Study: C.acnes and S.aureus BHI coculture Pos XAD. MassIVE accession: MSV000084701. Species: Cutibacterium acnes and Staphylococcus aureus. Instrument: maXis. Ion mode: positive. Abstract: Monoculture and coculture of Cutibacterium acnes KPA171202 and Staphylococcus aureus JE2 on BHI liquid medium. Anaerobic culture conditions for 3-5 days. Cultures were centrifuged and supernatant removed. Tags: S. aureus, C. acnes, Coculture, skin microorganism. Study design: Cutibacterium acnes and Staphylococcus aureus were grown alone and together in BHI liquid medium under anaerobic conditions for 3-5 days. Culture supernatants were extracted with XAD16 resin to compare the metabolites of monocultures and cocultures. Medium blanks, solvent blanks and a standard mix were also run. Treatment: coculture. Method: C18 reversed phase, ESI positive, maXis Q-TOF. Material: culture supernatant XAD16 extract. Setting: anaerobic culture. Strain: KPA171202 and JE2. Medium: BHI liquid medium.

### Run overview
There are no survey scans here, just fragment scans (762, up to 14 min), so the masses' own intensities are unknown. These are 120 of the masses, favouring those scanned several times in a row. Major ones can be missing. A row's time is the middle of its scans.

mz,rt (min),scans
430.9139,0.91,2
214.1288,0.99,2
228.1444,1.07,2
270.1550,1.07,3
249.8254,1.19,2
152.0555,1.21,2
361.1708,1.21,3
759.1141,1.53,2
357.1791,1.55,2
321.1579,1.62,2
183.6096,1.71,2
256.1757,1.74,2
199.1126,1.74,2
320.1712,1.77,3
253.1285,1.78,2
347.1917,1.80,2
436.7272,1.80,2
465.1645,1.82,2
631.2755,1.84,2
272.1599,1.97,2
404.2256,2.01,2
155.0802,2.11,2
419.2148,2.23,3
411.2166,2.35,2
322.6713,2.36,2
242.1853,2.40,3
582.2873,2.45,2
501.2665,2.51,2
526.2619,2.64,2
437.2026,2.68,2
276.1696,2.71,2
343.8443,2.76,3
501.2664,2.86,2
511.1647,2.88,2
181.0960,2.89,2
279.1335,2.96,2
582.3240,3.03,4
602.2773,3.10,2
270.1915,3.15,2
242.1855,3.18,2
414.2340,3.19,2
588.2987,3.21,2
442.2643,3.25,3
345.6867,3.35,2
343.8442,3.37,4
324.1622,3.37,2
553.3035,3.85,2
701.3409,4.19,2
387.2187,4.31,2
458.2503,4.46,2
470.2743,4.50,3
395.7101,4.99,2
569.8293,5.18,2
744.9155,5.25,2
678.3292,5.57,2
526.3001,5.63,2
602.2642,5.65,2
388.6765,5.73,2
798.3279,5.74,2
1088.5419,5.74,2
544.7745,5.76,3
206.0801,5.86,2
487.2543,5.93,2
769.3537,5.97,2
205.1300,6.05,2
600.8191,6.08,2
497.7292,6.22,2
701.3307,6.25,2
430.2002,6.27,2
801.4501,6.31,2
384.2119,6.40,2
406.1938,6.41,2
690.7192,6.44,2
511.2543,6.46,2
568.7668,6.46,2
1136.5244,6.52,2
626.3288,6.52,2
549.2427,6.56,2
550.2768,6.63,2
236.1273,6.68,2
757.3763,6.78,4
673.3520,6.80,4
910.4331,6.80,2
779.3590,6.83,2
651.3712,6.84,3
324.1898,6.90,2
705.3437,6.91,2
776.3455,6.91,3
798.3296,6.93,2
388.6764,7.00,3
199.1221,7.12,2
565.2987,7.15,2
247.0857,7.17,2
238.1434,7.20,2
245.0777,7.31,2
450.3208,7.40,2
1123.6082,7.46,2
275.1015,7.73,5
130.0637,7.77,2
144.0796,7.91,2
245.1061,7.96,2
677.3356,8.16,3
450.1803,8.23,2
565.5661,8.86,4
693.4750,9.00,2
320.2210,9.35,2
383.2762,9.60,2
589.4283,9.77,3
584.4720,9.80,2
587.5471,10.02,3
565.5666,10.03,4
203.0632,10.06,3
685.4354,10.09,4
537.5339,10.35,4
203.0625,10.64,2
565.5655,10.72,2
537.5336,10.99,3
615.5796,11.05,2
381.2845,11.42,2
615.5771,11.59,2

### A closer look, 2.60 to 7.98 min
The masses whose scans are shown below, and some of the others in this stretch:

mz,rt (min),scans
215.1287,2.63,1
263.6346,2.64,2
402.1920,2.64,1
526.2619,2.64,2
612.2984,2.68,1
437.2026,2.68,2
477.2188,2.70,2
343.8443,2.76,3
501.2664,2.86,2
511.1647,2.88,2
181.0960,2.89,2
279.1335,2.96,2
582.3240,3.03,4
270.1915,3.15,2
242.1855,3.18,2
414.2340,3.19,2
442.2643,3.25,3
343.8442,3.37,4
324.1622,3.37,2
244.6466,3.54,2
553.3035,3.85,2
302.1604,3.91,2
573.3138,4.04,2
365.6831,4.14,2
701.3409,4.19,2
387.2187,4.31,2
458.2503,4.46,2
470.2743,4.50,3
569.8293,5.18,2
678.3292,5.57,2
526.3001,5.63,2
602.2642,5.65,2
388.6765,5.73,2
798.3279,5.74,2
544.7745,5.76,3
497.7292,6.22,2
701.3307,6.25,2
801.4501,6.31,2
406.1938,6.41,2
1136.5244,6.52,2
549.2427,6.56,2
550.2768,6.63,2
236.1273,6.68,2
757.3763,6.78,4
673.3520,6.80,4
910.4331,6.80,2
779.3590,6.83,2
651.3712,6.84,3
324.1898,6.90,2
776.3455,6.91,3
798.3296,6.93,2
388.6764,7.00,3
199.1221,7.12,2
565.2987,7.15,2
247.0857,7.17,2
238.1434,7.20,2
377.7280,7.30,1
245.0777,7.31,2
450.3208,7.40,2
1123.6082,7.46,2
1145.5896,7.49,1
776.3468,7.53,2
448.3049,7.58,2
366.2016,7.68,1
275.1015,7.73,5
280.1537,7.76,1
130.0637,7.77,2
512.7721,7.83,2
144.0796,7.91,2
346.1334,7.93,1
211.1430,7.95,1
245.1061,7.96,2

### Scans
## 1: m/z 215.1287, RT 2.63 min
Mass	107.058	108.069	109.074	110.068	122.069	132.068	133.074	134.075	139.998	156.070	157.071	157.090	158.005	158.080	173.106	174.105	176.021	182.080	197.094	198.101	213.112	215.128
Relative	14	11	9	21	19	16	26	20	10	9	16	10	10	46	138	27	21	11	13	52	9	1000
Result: Ion formula probably C12H15N4+.
Assigned peaks:
- 109.074 = C6H9N2+
- 122.069 = C6H8N3+
- 133.074 = C8H9N2+
- 173.106 = C11H13N2+
- 198.101 = C12H12N3+
- 215.128 = C12H15N4+ (precursor)

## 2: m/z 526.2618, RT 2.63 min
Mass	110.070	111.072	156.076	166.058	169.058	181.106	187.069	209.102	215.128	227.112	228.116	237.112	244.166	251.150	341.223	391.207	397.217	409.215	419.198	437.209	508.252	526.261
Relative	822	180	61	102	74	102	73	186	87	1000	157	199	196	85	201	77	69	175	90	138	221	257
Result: [M+H]+ of C22H35N7O8; a weak lead is CC(C)CC(NC(=O)CNC(=O)C(N)CCC(=O)O)C(=O)NC(Cc1cnc[nH]1)C(=O)NC(C)C(=O)O or something close to it.
Assigned peaks:
- 110.070 = C5H8N3+
- 156.076 = C6H10N3O2+
- 187.069 = C7H11N2O4+
- 209.102 = C9H13N4O2+
- 215.128 = C12H15N4+
- 227.112 = C9H15N4O3+
- 244.166 = C16H22NO+
- 397.217 = C17H29N6O5+
- 409.215 = C18H29N6O5+
- 419.198 = C19H27N6O5+
- 437.209 = C19H29N6O6+
- 526.261 = C22H36N7O8+ (precursor)
Chance of each structure for C22H35N7O8 [M+H]+:
- CC(C)CC(NC(=O)CNC(=O)C(N)CCC(=O)O)C(=O)NC(Cc1cnc[nH]1)C(=O)NC(C)C(=O)O: 0.24
- CCC(C)C(NC(=O)CNC(=O)C(N)CCC(=O)O)C(=O)NC(Cc1cnc[nH]1)C(=O)NC(C)C(=O)O (in silico): 0.03
- none of these: 0.73

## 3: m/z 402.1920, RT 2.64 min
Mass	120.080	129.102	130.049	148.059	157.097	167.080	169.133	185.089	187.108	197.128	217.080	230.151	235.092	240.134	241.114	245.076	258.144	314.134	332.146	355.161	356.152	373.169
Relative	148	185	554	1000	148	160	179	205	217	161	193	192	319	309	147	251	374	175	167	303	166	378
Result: Low-mass fragments fit 169.133 C9H17N2O+, 130.049 C5H8NO3+, 129.102 C6H13N2O+, 120.080 C8H10N+.

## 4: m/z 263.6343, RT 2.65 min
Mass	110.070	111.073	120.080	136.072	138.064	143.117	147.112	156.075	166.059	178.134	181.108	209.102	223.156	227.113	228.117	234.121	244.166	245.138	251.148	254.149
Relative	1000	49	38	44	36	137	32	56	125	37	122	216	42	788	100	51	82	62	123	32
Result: No annotation.

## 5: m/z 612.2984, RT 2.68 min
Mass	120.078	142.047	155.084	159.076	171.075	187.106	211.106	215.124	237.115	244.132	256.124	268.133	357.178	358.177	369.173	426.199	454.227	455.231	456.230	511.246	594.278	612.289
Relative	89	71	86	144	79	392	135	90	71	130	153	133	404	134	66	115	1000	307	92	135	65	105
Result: Ion formula probably C26H42N7O10+.
Assigned peaks:
- 155.084 = C12H11+
- 159.076 = C6H11N2O3+
- 171.075 = C7H11N2O3+
- 187.106 = C8H15N2O3+
- 211.106 = C10H15N2O3+
- 244.132 = C15H18NO2+
- 357.178 = C20H25N2O4+
- 426.199 = C23H28N3O5+
- 511.246 = C22H35N6O8+
- 612.289 = C26H42N7O10+ (precursor)

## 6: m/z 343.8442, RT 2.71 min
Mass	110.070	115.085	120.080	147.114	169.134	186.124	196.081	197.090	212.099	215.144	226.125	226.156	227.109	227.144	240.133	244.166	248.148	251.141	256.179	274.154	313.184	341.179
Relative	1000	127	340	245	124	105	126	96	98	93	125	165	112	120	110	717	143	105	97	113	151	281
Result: Low-mass fragments fit 120.080 C8H10N+, 115.085 C5H11N2O+, 110.070 C5H8N3+.

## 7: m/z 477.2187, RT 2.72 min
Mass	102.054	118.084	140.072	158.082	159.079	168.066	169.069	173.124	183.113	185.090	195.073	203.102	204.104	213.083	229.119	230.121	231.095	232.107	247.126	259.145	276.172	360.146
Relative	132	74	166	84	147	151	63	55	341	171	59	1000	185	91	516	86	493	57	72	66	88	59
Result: Likely formula C19H32N4O10 ([M+H]+, ion C19H33N4O10+).

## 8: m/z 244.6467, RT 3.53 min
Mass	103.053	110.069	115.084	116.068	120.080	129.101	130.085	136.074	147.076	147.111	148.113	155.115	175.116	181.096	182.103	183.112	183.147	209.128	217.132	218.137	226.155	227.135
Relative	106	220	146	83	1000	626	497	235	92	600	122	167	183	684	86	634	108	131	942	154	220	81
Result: Unknown.

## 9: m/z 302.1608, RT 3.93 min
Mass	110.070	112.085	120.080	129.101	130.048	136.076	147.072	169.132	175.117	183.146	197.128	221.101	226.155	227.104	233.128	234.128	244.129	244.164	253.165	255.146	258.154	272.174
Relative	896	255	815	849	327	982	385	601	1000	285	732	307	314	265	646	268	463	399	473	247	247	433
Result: Low-mass fragments fit 120.080 C8H10N+, 110.070 C5H8N3+.

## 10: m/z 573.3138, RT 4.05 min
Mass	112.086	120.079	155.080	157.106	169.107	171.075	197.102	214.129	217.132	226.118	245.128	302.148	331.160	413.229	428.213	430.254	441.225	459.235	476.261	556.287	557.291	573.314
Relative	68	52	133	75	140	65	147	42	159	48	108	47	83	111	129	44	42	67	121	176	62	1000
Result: Composition C27H41N8O6+; not identified further.
Assigned peaks:
- 112.086 = C5H10N3+
- 120.079 = C8H10N+
- 155.080 = C7H11N2O2+
- 157.106 = C6H13N4O+
- 169.107 = C7H13N4O+
- 171.075 = C7H11N2O3+
- 197.102 = C8H13N4O2+
- 217.132 = C13H17N2O+
- 245.128 = C14H17N2O2+
- 302.148 = C16H20N3O3+
- 573.314 = C27H41N8O6+ (precursor)

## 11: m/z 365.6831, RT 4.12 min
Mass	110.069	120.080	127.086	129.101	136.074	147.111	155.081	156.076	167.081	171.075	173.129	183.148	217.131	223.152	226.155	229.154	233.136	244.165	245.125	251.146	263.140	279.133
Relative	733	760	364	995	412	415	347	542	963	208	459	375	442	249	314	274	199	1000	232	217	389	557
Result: Low-mass fragments fit 147.111 C6H15N2O2+, 129.101 C6H13N2O+, 120.080 C8H10N+.

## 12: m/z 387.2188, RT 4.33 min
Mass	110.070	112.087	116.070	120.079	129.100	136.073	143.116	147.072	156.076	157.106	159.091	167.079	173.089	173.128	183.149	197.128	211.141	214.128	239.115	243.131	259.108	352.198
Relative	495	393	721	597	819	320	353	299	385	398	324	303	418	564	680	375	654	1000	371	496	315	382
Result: Low-mass fragments fit 157.106 C6H13N4O+, 116.070 C5H10NO2+, 110.070 C5H8N3+.

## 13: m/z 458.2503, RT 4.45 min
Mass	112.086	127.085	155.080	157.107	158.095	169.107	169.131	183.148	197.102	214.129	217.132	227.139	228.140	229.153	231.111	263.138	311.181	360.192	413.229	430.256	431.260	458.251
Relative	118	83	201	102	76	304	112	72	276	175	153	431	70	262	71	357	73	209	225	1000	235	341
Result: Likely formula C22H31N7O4 ([M+H]+, ion C22H32N7O4+).
Assigned peaks:
- 112.086 = C5H10N3+
- 127.085 = C6H11N2O+
- 155.080 = C7H11N2O2+
- 157.107 = C6H13N4O+
- 158.095 = C11H12N+
- 169.107 = C7H13N4O+
- 169.131 = C9H17N2O+
- 183.148 = C10H19N2O+
- 197.102 = C8H13N4O2+
- 214.129 = C8H16N5O2+
- 217.132 = C13H17N2O+
- 227.139 = C14H17N3+•
- 229.153 = C11H21N2O3+
- 231.111 = C13H15N2O2+
- 263.138 = C14H19N2O3+
- 360.192 = C20H22N7+
- 458.251 = C22H32N7O4+ (precursor)

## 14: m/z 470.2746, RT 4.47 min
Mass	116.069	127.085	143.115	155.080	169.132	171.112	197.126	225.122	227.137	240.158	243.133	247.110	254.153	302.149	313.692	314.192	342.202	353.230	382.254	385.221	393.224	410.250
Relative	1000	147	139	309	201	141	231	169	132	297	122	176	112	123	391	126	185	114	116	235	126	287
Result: Neutral losses: C2H4O2 to 410.250. Low-mass fragments fit 169.132 C9H17N2O+, 116.069 C5H10NO2+.

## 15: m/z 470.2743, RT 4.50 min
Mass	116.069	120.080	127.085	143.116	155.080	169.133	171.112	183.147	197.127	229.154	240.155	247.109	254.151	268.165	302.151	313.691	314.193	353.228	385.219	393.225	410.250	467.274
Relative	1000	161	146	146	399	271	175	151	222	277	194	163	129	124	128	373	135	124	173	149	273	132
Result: Neutral losses: C2H4O2 to 410.250. Low-mass fragments fit 120.080 C8H10N+, 116.069 C5H10NO2+.

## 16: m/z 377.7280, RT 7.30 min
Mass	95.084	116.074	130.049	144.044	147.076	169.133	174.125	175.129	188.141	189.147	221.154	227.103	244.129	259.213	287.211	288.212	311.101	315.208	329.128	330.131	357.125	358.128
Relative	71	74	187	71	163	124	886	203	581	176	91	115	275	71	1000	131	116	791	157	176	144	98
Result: Low-mass fragments fit 169.133 C9H17N2O+, 130.049 C5H8NO3+, 95.084 C7H11+.

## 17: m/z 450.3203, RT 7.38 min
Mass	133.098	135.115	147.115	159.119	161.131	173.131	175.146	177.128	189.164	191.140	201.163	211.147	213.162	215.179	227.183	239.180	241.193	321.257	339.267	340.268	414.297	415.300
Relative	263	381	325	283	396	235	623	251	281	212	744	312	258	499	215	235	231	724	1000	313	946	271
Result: [M+H]+ of C26H43NO5; best candidate, uncertain: Glycoursodeoxycholic acid, CC(CCC(=O)NCC(=O)O)C1CCC2C3C(O)CC4CC(O)CCC4(C)C3CCC12C.
Assigned peaks:
- 135.115 = C10H15+
- 147.115 = C11H15+
- 161.131 = C12H17+
- 173.131 = C13H17+
- 175.146 = C13H19+
- 201.163 = C15H21+
- 211.147 = C16H19+
- 213.162 = C16H21+
- 241.193 = C18H25+
- 339.267 = C24H35O+
- 414.297 = C26H40NO3+
Chance of each structure for C26H43NO5 [M+H]+:
- Glycoursodeoxycholic acid, CC(CCC(=O)NCC(=O)O)C1CCC2C3C(O)CC4CC(O)CCC4(C)C3CCC12C: 0.64
- glycodeoxycholic acid, CC(CCC(=O)NCC(=O)O)C1CCC2C3CCC4CC(O)CCC4(C)C3CC(O)C12C: 0.03
- none of these: 0.33

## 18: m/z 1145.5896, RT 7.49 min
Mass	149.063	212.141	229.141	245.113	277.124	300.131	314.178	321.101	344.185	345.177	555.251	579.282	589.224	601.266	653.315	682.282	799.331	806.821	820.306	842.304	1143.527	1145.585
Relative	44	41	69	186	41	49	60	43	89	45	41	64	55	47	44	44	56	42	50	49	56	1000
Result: Likely formula C59H88N2O20 ([M+H]+, ion C59H89N2O20+). A better scan would help confirm this.
Assigned peaks:
- 212.141 = C15H18N+
- 229.141 = C12H21O4+
- 314.178 = C12H28NO8+
- 344.185 = C20H26NO4+
- 345.177 = C19H25N2O4+
- 842.304 = C38H52NO20+
- 1145.585 = C59H89N2O20+ (precursor)
Chance of each structure for C59H88N2O20 [M+H]+:
- efrotomycin, CC=CC=CC1OC(O)(C(CC)C(=O)NCC=CC=C(C)C(OC)C(C)C2OC(C=CC=CC=C(C)C(=O)c3c(O)ccn(C)c3=O)C(O)C2O)C(O)C(OC2OC(C)C(OC3OC(C)C(OC)C(O)C3OC)C(OC)C2O)C1(C)C: 0.34
- none of these: 0.66

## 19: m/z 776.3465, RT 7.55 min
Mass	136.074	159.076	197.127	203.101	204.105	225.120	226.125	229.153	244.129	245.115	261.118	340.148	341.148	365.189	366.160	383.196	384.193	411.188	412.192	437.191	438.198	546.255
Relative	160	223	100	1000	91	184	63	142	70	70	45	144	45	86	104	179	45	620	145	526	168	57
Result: Likely formula C35H49N7O13 ([M+H]+, ion C35H50N7O13+).
Assigned peaks:
- 136.074 = C8H10NO+
- 159.076 = C6H11N2O3+
- 197.127 = C10H17N2O2+
- 203.101 = C8H15N2O4+
- 229.153 = C11H21N2O3+
- 244.129 = C11H14N7+
- 245.115 = C15H17O3+
- 261.118 = C9H17N4O5+

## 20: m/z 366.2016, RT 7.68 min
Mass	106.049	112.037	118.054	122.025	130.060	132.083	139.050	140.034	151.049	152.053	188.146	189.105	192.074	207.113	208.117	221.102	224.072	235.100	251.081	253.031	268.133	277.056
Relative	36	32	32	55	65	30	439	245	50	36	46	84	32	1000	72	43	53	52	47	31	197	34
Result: Composition C18H28N3O5+; not identified further. A better scan would help confirm this.

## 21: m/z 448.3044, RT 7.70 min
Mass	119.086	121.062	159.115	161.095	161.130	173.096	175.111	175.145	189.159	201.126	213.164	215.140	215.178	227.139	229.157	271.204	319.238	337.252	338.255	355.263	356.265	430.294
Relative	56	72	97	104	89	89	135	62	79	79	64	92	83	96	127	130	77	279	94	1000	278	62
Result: Composition C26H42NO5+; not identified further.

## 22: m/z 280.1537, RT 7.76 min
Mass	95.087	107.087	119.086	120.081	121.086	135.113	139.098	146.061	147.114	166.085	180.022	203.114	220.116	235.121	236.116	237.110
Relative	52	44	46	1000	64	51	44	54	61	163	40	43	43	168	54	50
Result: Ion formula probably C15H22NO4+. A better scan would help confirm this.
Assigned peaks:
- 120.081 = C8H10N+
- 166.085 = C9H12NO2+
- 237.110 = C13H17O4+

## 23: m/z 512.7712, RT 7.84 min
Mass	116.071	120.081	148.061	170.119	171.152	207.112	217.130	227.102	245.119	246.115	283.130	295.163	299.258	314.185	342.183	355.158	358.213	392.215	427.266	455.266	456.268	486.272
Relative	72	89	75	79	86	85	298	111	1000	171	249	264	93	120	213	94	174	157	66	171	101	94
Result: Low-mass fragments fit 120.081 C8H10N+, 116.071 C5H10NO2+.

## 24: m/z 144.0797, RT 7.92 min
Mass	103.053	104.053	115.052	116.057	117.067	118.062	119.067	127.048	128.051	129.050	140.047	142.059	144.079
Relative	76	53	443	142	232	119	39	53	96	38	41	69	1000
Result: Composition C10H10N+; not identified further. A better scan would help confirm this.

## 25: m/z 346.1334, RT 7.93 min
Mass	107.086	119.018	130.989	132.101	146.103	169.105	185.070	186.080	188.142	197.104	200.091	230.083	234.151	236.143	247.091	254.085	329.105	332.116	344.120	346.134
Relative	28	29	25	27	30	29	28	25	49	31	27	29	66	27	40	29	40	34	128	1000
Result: Neutral losses: NH3 to 329.105. Low-mass fragments fit 132.101 C6H14NO2+.

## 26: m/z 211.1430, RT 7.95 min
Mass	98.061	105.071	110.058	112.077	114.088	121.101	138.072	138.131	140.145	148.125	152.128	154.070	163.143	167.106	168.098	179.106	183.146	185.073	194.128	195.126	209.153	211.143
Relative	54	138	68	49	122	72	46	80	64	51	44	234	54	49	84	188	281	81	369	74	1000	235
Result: Composition C11H19N2O2+; not identified further. Some main peaks are unassigned, so the spectrum may be mixed.

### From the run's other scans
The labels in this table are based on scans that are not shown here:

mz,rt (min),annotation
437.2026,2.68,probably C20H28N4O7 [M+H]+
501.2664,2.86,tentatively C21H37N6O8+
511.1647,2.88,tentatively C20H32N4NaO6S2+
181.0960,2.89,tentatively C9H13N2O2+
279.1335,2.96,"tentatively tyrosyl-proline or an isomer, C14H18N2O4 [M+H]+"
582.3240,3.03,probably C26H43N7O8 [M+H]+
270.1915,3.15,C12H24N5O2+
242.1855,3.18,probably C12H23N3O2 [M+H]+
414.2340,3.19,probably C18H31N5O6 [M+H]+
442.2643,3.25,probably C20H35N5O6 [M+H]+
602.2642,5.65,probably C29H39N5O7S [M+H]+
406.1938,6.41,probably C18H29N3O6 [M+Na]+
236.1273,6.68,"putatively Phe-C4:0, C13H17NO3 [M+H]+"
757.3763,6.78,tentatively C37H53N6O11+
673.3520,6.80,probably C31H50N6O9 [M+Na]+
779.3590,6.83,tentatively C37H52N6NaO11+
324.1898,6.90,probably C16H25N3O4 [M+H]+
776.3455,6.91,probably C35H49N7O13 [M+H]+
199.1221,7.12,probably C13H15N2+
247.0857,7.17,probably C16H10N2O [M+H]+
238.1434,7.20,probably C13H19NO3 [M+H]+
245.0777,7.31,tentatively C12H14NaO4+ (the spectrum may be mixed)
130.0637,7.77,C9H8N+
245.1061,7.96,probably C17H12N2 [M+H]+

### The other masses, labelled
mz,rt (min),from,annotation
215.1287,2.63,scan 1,tentatively C12H15N4+
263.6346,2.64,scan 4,unlabelled
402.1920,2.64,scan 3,unlabelled
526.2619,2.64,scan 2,"tentatively CC(C)CC(NC(=O)CNC(=O)C(N)CCC(=O)O)C(=O)NC(Cc1cnc[nH]1)C(=O)NC(C)C(=O)O or an isomer, C22H35N7O8 [M+H]+"
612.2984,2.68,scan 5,tentatively C26H42N7O10+
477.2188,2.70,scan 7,probably C19H32N4O10 [M+H]+
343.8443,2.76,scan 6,unlabelled
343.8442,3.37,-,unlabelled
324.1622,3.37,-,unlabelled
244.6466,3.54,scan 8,unlabelled
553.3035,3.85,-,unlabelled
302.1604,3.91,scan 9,unlabelled
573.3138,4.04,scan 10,C27H41N8O6+
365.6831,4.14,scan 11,unlabelled
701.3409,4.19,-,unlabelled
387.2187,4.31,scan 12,unlabelled
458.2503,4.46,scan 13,probably C22H31N7O4 [M+H]+
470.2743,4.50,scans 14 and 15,unlabelled
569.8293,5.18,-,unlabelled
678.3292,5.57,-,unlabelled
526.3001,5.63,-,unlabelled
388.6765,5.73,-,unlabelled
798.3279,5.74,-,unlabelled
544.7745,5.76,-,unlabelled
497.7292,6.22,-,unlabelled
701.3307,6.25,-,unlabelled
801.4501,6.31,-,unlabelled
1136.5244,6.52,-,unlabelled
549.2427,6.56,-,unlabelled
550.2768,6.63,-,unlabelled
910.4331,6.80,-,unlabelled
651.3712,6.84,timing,probably [M+H]+ of the molecule that gives 673.3520 (C31H50N6O9)
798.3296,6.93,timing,probably [M+Na]+ of the molecule that gives 776.3455 (C35H49N7O13)
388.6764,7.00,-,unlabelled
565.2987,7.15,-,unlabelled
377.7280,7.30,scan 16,unlabelled
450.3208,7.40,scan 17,"tentatively Glycoursodeoxycholic acid, C26H43NO5 [M+H]+"
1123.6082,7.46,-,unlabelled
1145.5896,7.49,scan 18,probably C59H88N2O20 [M+H]+
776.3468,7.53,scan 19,probably C35H49N7O13 [M+H]+
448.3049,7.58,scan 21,probably C26H42NO5+
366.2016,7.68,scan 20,probably C18H28N3O5+
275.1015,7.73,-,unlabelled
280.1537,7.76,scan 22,tentatively C15H22NO4+
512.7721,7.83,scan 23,unlabelled
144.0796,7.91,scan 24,probably C10H10N+
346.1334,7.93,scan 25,unlabelled
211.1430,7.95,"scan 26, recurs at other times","probably C11H19N2O2+ (the spectrum may be mixed) (perhaps background, or a peak's tail)"

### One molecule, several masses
- At 6.80 min, 2 masses probably come from one molecule, C31H50N6O9: 673.3520 [M+Na]+ and 651.3712 [M+H]+.
- At 6.91 min, 2 masses probably come from one molecule, C35H49N7O13: 776.3455 [M+H]+ and 798.3296 [M+Na]+.